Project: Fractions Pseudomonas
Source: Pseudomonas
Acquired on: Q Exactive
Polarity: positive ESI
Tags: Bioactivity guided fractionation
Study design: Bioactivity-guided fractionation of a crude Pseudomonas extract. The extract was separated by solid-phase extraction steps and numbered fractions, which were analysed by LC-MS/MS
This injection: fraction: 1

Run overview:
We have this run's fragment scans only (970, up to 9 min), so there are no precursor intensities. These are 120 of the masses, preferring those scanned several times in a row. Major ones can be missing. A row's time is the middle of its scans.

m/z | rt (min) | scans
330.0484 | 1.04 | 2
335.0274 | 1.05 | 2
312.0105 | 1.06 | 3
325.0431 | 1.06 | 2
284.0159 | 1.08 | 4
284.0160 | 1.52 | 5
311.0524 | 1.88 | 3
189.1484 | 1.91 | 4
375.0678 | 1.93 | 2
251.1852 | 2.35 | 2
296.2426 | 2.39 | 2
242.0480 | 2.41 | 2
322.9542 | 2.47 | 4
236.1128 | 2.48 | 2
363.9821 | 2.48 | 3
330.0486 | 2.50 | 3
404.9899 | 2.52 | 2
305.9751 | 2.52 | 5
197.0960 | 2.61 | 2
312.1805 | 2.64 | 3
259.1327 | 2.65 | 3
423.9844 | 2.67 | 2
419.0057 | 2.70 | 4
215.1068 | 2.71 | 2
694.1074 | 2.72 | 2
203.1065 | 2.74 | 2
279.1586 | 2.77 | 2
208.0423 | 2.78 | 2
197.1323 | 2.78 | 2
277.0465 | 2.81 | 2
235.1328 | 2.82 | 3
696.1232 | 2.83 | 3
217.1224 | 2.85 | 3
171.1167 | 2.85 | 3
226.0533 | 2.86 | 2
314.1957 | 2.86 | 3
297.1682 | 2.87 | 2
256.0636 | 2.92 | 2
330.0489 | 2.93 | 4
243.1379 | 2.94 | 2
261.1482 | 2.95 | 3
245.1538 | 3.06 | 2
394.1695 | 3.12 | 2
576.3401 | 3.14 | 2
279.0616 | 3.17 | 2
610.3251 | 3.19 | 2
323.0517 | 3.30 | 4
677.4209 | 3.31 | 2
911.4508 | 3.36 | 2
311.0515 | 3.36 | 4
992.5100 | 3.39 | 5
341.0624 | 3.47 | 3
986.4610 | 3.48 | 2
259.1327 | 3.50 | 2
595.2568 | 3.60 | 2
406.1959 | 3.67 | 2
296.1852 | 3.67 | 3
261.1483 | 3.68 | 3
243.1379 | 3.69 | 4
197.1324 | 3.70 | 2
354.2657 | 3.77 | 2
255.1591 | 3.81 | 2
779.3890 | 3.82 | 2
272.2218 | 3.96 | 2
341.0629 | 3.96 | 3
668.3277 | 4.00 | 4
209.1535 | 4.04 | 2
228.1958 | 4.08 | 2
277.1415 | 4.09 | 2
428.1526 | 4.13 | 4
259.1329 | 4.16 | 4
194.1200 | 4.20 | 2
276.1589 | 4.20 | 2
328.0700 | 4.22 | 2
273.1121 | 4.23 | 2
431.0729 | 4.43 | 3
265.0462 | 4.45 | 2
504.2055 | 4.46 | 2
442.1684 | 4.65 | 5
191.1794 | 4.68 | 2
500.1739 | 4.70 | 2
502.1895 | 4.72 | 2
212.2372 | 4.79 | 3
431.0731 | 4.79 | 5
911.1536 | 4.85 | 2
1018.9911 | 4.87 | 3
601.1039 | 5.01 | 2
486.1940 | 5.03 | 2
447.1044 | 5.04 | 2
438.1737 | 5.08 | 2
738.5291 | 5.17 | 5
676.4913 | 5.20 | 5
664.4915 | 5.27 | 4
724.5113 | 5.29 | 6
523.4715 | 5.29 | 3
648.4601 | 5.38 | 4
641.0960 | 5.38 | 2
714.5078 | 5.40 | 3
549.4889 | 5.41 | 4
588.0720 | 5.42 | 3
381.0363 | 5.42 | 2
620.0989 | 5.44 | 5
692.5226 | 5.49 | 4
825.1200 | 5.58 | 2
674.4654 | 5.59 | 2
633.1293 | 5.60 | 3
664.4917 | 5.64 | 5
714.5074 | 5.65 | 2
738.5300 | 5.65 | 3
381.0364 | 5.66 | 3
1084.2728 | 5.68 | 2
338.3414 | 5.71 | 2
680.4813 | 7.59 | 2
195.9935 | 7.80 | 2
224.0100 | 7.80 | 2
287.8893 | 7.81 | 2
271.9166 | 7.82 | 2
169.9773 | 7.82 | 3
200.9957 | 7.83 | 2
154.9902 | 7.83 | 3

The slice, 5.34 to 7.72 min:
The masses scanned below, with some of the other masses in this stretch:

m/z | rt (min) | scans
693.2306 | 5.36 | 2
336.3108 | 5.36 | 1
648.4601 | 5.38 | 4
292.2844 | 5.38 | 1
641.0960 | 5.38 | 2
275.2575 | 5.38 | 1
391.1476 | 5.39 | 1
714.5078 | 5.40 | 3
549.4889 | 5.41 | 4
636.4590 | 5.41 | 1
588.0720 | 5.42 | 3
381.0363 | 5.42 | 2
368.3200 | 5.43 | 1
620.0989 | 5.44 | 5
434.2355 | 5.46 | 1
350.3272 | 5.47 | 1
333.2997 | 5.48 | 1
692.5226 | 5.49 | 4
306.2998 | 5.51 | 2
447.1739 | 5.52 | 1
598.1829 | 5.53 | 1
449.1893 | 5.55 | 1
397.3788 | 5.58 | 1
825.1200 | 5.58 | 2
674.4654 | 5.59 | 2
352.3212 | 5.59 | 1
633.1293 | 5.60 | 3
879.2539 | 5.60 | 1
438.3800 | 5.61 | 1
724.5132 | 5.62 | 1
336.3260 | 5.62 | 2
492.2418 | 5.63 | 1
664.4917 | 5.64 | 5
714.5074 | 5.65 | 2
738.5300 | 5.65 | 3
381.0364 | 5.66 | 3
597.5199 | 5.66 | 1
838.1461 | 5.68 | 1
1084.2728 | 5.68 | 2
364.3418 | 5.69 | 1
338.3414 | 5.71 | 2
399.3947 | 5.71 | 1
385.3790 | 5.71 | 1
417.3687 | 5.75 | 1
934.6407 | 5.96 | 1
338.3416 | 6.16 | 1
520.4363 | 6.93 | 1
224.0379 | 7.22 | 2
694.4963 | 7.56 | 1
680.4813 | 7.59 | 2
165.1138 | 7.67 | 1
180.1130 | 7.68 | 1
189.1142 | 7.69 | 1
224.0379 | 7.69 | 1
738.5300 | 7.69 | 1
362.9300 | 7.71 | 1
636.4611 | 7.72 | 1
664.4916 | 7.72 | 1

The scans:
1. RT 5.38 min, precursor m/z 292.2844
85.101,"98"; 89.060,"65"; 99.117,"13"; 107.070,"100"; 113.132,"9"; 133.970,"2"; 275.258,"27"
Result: Losses from the precursor: NH3 to 275.258. Assigned product ions: 275.258 C16H35O3+, 113.132 C8H17+, 107.070 C4H11O3+, 99.117 C7H15+, 85.101 C6H13+. Tentatively 2-(2-dodecoxyethoxy)ethanol, CCCCCCCCCCCCOCCOCCO or a related isomer (C16H34O3, [M+NH4]+). Confidence 0.53. Likely class: Organooxygen compounds.

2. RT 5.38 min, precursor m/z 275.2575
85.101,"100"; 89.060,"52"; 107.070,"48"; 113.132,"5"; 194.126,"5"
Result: Elutes with scan 1, and together they fit one molecule, C16H34O3, as [M+NH4]+ there and [M+H]+ here. So this ion is probably C16H35O3+.

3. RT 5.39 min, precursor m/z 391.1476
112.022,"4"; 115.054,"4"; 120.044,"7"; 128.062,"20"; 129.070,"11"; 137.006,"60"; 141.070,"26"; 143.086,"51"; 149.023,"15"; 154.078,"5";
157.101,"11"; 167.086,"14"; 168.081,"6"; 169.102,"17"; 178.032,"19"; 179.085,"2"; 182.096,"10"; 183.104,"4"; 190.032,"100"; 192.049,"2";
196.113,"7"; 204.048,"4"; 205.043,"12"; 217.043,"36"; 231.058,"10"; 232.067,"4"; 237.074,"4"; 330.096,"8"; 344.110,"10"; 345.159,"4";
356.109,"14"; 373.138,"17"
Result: Losses from the precursor: H2O to 373.138, H2O + NH3 to 356.109. Low-mass fragments fit 169.102 C13H13+, 157.101 C12H13+, 143.086 C11H11+, 141.070 C11H9+, 129.070 C10H9+. Ranked ion formulas (unconfirmed): C23H23N2O2S+ 0.56; C20H24FN2O3S+ 0.23. Top candidate: [M+H]+ of C23H22N2O2S. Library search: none.

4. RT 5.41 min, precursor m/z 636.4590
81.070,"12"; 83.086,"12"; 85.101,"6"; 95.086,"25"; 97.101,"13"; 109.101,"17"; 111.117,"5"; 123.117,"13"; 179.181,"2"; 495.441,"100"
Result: Level 3: PE 28:0 | C33H66NO8P | [M+H]+.

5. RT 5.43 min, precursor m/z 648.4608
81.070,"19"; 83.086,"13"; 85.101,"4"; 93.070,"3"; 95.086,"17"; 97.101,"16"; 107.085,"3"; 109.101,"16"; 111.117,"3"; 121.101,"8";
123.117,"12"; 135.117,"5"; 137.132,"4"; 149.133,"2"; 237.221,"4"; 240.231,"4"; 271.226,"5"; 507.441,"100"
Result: Level 3: PE 29:1 | C34H66NO8P | [M+H]+.

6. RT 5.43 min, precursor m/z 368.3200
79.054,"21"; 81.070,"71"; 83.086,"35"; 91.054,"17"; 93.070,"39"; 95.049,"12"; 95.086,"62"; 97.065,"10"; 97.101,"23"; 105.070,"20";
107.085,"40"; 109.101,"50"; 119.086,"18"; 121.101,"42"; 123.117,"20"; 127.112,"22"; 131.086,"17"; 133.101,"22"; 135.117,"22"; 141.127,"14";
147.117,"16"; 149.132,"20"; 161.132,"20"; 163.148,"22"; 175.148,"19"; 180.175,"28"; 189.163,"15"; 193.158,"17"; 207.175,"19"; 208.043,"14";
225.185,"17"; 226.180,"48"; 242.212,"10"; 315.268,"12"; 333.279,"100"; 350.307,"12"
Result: Low-mass fragments fit 121.101 C9H13+, 109.101 C8H13+, 107.085 C8H11+, 95.086 C7H11+, 81.070 C6H9+. Formula: undetermined. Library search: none.

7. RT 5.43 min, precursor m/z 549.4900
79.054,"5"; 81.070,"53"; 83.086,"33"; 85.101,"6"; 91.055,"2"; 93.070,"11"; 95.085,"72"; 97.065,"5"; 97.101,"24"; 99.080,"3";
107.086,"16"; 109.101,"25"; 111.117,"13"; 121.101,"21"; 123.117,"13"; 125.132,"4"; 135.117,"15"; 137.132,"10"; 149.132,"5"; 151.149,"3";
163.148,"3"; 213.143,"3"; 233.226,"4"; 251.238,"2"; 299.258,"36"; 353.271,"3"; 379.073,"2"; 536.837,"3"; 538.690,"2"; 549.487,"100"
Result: Peaks explained: 299.258 C18H35O3+, 95.085 C7H11+, 83.086 C6H11+, 81.070 C6H9+. Likely formula C35H66O5 ([M+H-H2O]+, ion C35H65O4+). Confidence 0.90. Likely class: Glycerolipids.

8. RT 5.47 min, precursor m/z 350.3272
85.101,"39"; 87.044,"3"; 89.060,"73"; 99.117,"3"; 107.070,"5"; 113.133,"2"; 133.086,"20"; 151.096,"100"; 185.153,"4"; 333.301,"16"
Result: Losses from the precursor: NH3 to 333.301. Tentatively 2-[2-(2-tridecoxyethoxy)ethoxy]ethanol, CCCCCCCCCCCCCOCCOCCOCCO or a related isomer (C19H40O4, [M+NH4]+). Confidence 0.57. Likely class: Organooxygen compounds.

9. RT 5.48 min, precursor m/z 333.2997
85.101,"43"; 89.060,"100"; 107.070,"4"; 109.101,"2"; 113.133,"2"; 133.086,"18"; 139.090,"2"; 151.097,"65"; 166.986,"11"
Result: Comes out with scan 8, and the two masses fit one molecule, C19H40O4, as [M+NH4]+ there and [M+H]+ here. So this ion is probably C19H41O4+.

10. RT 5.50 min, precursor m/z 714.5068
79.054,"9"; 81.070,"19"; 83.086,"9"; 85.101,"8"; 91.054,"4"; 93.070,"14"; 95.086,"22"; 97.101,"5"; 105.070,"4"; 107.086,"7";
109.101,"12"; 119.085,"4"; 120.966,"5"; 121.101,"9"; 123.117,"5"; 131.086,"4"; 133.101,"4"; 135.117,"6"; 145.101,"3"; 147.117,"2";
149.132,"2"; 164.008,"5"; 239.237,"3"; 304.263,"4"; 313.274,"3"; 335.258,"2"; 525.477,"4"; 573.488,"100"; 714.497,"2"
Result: Lipid: PE 34:3 (C39H72NO8P, [M+H]+).

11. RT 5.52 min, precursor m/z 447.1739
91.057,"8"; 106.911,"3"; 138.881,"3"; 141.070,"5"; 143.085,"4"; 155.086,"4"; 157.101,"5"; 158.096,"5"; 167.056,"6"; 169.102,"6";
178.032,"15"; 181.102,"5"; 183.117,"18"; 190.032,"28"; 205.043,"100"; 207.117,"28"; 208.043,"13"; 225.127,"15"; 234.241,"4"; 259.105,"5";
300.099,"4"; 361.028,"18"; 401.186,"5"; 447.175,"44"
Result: Low-mass fragments fit 169.102 C13H13+, 158.096 C11H12N+, 157.101 C12H13+, 141.070 C11H9+. Ranked ion formulas (unconfirmed): C26H27N2O3S+ 0.30. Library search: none.

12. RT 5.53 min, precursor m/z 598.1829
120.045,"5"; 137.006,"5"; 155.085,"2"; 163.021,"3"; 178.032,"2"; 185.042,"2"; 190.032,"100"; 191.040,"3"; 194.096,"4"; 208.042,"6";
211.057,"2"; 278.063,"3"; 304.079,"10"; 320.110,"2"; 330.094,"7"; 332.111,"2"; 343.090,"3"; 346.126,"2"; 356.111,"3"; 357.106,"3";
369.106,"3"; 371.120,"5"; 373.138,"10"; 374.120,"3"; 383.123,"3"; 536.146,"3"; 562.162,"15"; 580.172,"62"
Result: Losses from the precursor: H2O to 580.172, 2 H2O to 562.162. Ranked ion formulas (unconfirmed): C27H33N3NaO9S+ 0.15. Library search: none.

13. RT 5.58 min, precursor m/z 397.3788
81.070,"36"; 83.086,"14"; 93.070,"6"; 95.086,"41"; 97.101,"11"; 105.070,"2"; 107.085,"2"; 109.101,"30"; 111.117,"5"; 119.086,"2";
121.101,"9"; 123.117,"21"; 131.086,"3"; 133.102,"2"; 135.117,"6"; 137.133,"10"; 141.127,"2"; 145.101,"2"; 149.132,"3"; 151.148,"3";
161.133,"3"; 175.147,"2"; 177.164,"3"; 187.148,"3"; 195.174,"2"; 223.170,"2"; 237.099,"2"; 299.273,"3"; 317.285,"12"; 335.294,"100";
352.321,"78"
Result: Losses from the precursor: C2H7N to 352.321. Low-mass fragments fit 123.117 C9H15+, 109.101 C8H13+, 95.086 C7H11+, 83.086 C6H11+, 81.070 C6H9+. Ranked ion formulas (unconfirmed): C24H49N2O2+ 0.22. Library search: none.

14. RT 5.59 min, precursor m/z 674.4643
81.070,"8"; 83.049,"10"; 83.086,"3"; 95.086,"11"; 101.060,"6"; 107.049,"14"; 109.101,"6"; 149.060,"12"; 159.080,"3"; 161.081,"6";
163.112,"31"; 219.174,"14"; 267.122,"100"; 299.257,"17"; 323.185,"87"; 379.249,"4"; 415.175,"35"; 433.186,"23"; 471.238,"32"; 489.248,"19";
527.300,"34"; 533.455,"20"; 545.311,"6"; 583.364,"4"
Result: Assigned ions: 533.455 C34H61O4+, 489.248 C27H37O8+, 433.186 C23H29O8+, 323.185 C18H27O5+, 267.122 C14H19O5+, 163.112 C11H15O+. [M+NH4]+ of C39H60O8, probably CC(C)(C)c1cc(CCC(=O)OCC(CO)(CO)COC(=O)CCc2cc(C(C)(C)C)c(O)c(C(C)(C)C)c2)cc(C(C)(C)C)c1O. Confidence 0.76. Likely class: Benzene and substituted derivatives.
Possible structures for C39H60O8 [M+NH4]+ (probability):
  76% CC(C)(C)c1cc(CCC(=O)OCC(CO)(CO)COC(=O)CCc2cc(C(C)(C)C)c(O)c(C(C)(C)C)c2)cc(C(C)(C)C)c1O
  24% not listed

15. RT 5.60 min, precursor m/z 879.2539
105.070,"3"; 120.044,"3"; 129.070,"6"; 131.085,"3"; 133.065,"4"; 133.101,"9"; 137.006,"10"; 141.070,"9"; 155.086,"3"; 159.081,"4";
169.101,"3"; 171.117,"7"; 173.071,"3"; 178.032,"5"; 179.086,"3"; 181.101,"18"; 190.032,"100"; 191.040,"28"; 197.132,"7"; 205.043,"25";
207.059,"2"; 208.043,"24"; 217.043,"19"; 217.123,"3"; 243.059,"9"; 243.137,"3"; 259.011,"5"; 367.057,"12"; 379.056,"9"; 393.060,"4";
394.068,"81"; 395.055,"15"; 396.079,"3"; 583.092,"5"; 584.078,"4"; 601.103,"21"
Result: Low-mass fragments fit 171.117 C13H15+, 141.070 C11H9+, 133.101 C10H13+, 129.070 C10H9+. Formula: undetermined. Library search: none.

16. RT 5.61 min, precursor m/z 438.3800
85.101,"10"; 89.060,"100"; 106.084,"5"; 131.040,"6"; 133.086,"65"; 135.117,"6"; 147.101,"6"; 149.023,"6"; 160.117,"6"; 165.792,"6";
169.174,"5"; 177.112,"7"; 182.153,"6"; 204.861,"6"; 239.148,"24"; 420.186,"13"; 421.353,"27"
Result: Likely formula C23H48O6 ([M+NH4]+, ion C23H52NO6+). Confidence 0.94. Likely class: Organooxygen compounds.

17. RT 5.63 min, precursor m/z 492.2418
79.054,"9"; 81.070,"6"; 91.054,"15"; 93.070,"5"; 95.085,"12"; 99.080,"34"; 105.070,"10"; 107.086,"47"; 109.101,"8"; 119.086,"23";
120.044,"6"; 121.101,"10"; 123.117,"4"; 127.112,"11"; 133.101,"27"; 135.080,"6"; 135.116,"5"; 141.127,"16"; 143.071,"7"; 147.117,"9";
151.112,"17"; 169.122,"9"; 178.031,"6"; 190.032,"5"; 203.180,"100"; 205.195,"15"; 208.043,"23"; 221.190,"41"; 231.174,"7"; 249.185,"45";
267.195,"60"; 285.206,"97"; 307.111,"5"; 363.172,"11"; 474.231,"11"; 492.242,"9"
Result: Losses from the precursor: H2O to 474.231. Tentative composition C26H38NO6S+. Confidence 0.60.

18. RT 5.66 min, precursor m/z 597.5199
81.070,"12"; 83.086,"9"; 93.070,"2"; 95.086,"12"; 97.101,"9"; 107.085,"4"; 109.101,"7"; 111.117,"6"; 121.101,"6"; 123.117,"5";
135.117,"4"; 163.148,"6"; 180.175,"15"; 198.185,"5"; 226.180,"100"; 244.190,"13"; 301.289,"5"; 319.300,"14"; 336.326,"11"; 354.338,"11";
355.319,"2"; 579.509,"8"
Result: Tentative composition C35H69N2O5+. Confidence 0.86.

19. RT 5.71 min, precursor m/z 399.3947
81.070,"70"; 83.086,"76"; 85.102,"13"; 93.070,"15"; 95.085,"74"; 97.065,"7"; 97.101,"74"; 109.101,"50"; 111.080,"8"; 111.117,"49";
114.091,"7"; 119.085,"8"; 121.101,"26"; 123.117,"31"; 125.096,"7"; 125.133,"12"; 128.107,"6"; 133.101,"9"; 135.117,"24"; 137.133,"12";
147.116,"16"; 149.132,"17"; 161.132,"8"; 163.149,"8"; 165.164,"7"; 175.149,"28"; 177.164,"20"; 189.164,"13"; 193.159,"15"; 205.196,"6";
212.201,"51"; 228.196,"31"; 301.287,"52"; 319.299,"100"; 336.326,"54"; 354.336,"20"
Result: Losses from the precursor: C2H7N to 354.336. Low-mass fragments fit 109.101 C8H13+, 97.101 C7H13+, 95.085 C7H11+, 83.086 C6H11+, 81.070 C6H9+. Ranked ion formulas (unconfirmed): C24H51N2O2+ 0.46. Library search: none.

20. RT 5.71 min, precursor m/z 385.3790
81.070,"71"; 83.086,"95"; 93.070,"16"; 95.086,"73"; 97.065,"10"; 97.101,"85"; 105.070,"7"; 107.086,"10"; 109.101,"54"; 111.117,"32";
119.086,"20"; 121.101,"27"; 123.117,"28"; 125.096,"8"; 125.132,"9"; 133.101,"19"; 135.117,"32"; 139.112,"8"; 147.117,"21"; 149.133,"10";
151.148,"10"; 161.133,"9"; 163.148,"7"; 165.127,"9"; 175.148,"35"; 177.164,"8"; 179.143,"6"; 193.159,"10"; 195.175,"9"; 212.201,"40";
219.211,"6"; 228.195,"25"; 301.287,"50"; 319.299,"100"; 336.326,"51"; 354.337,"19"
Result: Losses from the precursor: CH5N to 354.337. Low-mass fragments fit 109.101 C8H13+, 97.101 C7H13+, 95.086 C7H11+, 83.086 C6H11+, 81.070 C6H9+. Ranked ion formulas (unconfirmed): C23H49N2O2+ 0.42. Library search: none.

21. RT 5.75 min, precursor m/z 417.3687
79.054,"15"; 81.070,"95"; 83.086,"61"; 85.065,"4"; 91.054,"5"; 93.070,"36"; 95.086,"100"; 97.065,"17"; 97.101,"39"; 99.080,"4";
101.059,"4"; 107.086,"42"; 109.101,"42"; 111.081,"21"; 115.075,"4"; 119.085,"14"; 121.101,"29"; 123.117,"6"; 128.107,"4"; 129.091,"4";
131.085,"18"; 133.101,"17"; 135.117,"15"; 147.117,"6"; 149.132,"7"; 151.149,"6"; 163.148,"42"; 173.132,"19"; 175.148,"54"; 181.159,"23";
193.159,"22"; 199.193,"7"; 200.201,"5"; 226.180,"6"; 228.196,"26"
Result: Low-mass fragments fit 163.148 C12H19+, 107.086 C8H11+, 95.086 C7H11+, 83.086 C6H11+, 81.070 C6H9+. Ranked ion formulas (unconfirmed): C23H49N2O4+ 0.67. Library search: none.

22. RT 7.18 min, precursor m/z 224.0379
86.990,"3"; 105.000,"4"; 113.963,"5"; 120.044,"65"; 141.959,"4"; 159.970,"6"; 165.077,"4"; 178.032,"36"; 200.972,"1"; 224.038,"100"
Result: Losses from the precursor: CH2O2 to 178.032. Fragment formulas: 178.032 C9H8NOS+, 120.044 C7H6NO+. Likely Dihydroaeruginoic acid, O=C(O)C1CSC(c2ccccc2O)=N1 or a close isomer (C10H9NO3S, [M+H]+). Confidence 0.75. Likely class: Carboxylic acids and derivatives.
Possible structures for C10H9NO3S [M+H]+ (probability):
  47% Dihydroaeruginoic acid, O=C(O)C1CSC(c2ccccc2O)=N1
  53% not listed

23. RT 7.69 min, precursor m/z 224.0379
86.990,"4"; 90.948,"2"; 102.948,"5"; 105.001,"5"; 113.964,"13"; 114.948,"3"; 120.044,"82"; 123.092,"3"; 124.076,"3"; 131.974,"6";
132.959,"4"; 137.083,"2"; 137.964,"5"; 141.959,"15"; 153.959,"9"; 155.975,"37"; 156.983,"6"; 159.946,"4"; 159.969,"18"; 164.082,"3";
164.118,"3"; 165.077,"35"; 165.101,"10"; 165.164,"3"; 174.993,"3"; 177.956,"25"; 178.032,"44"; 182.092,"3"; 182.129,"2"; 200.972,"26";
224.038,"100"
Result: Losses from the precursor: CH2O2 to 178.032, C5H8 to 155.975. [M+H]+ of C10H9NO3S; best candidate, uncertain: Dihydroaeruginoic acid, O=C(O)C1CSC(c2ccccc2O)=N1. Confidence 0.65. Likely class: Carboxylic acids and derivatives.
Possible structures for C10H9NO3S [M+H]+ (probability):
  65% Dihydroaeruginoic acid, O=C(O)C1CSC(c2ccccc2O)=N1
  4% O=C(O)C1CN=C(c2ccc(O)cc2)S1
  3% O=C(O)C1CN=C(c2ccccc2O)S1
  28% not listed

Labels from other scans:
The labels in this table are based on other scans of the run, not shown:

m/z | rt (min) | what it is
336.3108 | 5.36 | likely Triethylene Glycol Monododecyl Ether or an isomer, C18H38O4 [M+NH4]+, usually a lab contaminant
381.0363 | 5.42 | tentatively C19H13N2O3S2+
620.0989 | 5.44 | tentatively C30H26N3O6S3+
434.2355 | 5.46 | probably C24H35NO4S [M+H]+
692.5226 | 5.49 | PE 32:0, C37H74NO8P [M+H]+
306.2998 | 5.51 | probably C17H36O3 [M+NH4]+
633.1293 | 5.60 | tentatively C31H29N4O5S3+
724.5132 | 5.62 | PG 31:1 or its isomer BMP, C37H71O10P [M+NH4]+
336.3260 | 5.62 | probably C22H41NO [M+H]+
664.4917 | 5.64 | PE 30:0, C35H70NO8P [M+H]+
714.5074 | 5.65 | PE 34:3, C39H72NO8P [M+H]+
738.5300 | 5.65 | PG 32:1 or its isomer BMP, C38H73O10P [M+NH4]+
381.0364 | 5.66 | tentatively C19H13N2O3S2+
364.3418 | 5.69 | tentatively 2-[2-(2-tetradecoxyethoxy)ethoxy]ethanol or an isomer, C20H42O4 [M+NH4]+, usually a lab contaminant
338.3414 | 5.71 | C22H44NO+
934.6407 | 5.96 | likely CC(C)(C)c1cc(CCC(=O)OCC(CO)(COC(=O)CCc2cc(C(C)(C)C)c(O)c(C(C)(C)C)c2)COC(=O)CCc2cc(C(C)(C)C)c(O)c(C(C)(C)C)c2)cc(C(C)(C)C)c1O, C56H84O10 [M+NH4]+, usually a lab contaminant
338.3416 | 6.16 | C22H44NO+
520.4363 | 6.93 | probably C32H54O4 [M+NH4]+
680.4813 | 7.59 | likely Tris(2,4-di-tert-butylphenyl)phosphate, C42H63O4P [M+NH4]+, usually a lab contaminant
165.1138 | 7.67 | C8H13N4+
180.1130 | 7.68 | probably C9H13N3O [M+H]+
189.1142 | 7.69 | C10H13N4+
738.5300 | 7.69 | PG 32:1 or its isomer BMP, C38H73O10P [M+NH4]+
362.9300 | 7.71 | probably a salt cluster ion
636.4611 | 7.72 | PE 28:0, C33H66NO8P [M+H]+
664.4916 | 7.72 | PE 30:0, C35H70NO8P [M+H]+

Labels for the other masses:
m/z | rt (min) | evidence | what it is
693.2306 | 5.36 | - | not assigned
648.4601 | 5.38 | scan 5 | PE 29:1, C34H66NO8P [M+H]+
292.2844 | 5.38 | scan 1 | tentatively 2-(2-dodecoxyethoxy)ethanol or an isomer, C16H34O3 [M+NH4]+, usually a lab contaminant
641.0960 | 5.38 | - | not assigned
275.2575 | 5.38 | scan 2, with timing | probably [M+H]+ of the molecule that gives 292.2844 (tentatively 2-(2-dodecoxyethoxy)ethanol or an isomer), usually a lab contaminant
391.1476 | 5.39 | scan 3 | not assigned
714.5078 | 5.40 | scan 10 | PE 34:3, C39H72NO8P [M+H]+
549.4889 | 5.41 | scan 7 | probably C35H66O5 [M+H-H2O]+
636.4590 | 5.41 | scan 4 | PE 28:0, C33H66NO8P [M+H]+
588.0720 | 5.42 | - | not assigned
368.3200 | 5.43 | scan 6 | not assigned
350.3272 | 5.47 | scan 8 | tentatively 2-[2-(2-tridecoxyethoxy)ethoxy]ethanol or an isomer, C19H40O4 [M+NH4]+, usually a lab contaminant
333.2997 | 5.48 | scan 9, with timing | probably [M+H]+ of the molecule that gives 350.3272 (tentatively 2-[2-(2-tridecoxyethoxy)ethoxy]ethanol or an isomer), usually a lab contaminant
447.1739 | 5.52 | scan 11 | not assigned
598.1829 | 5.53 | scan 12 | not assigned
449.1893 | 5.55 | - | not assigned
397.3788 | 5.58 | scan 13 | not assigned
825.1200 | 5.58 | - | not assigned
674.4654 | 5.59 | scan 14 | likely CC(C)(C)c1cc(CCC(=O)OCC(CO)(CO)COC(=O)CCc2cc(C(C)(C)C)c(O)c(C(C)(C)C)c2)cc(C(C)(C)C)c1O, C39H60O8 [M+NH4]+, usually a lab contaminant
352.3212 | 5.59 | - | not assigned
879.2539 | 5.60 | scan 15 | not assigned
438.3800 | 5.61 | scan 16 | probably C23H48O6 [M+NH4]+
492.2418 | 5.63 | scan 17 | tentatively C26H38NO6S+
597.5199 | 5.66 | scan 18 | tentatively C35H69N2O5+
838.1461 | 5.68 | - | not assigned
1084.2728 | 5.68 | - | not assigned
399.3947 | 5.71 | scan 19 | not assigned
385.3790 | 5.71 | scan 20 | not assigned
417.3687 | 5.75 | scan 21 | not assigned
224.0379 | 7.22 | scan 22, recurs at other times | likely Dihydroaeruginoic acid or an isomer, C10H9NO3S [M+H]+ (perhaps background, or a peak's tail)
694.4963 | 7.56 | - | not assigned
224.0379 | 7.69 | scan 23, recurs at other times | tentatively Dihydroaeruginoic acid, C10H9NO3S [M+H]+ (perhaps background, or a peak's tail)

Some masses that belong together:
- At 5.38 min, 2 masses probably come from one molecule, tentatively 2-(2-dodecoxyethoxy)ethanol or an isomer (C16H34O3), usually a lab contaminant: 292.2844 [M+NH4]+ and 275.2575 [M+H]+.
- At 5.47 min, 2 masses probably come from one molecule, tentatively 2-[2-(2-tridecoxyethoxy)ethoxy]ethanol or an isomer (C19H40O4), usually a lab contaminant: 350.3272 [M+NH4]+ and 333.2997 [M+H]+.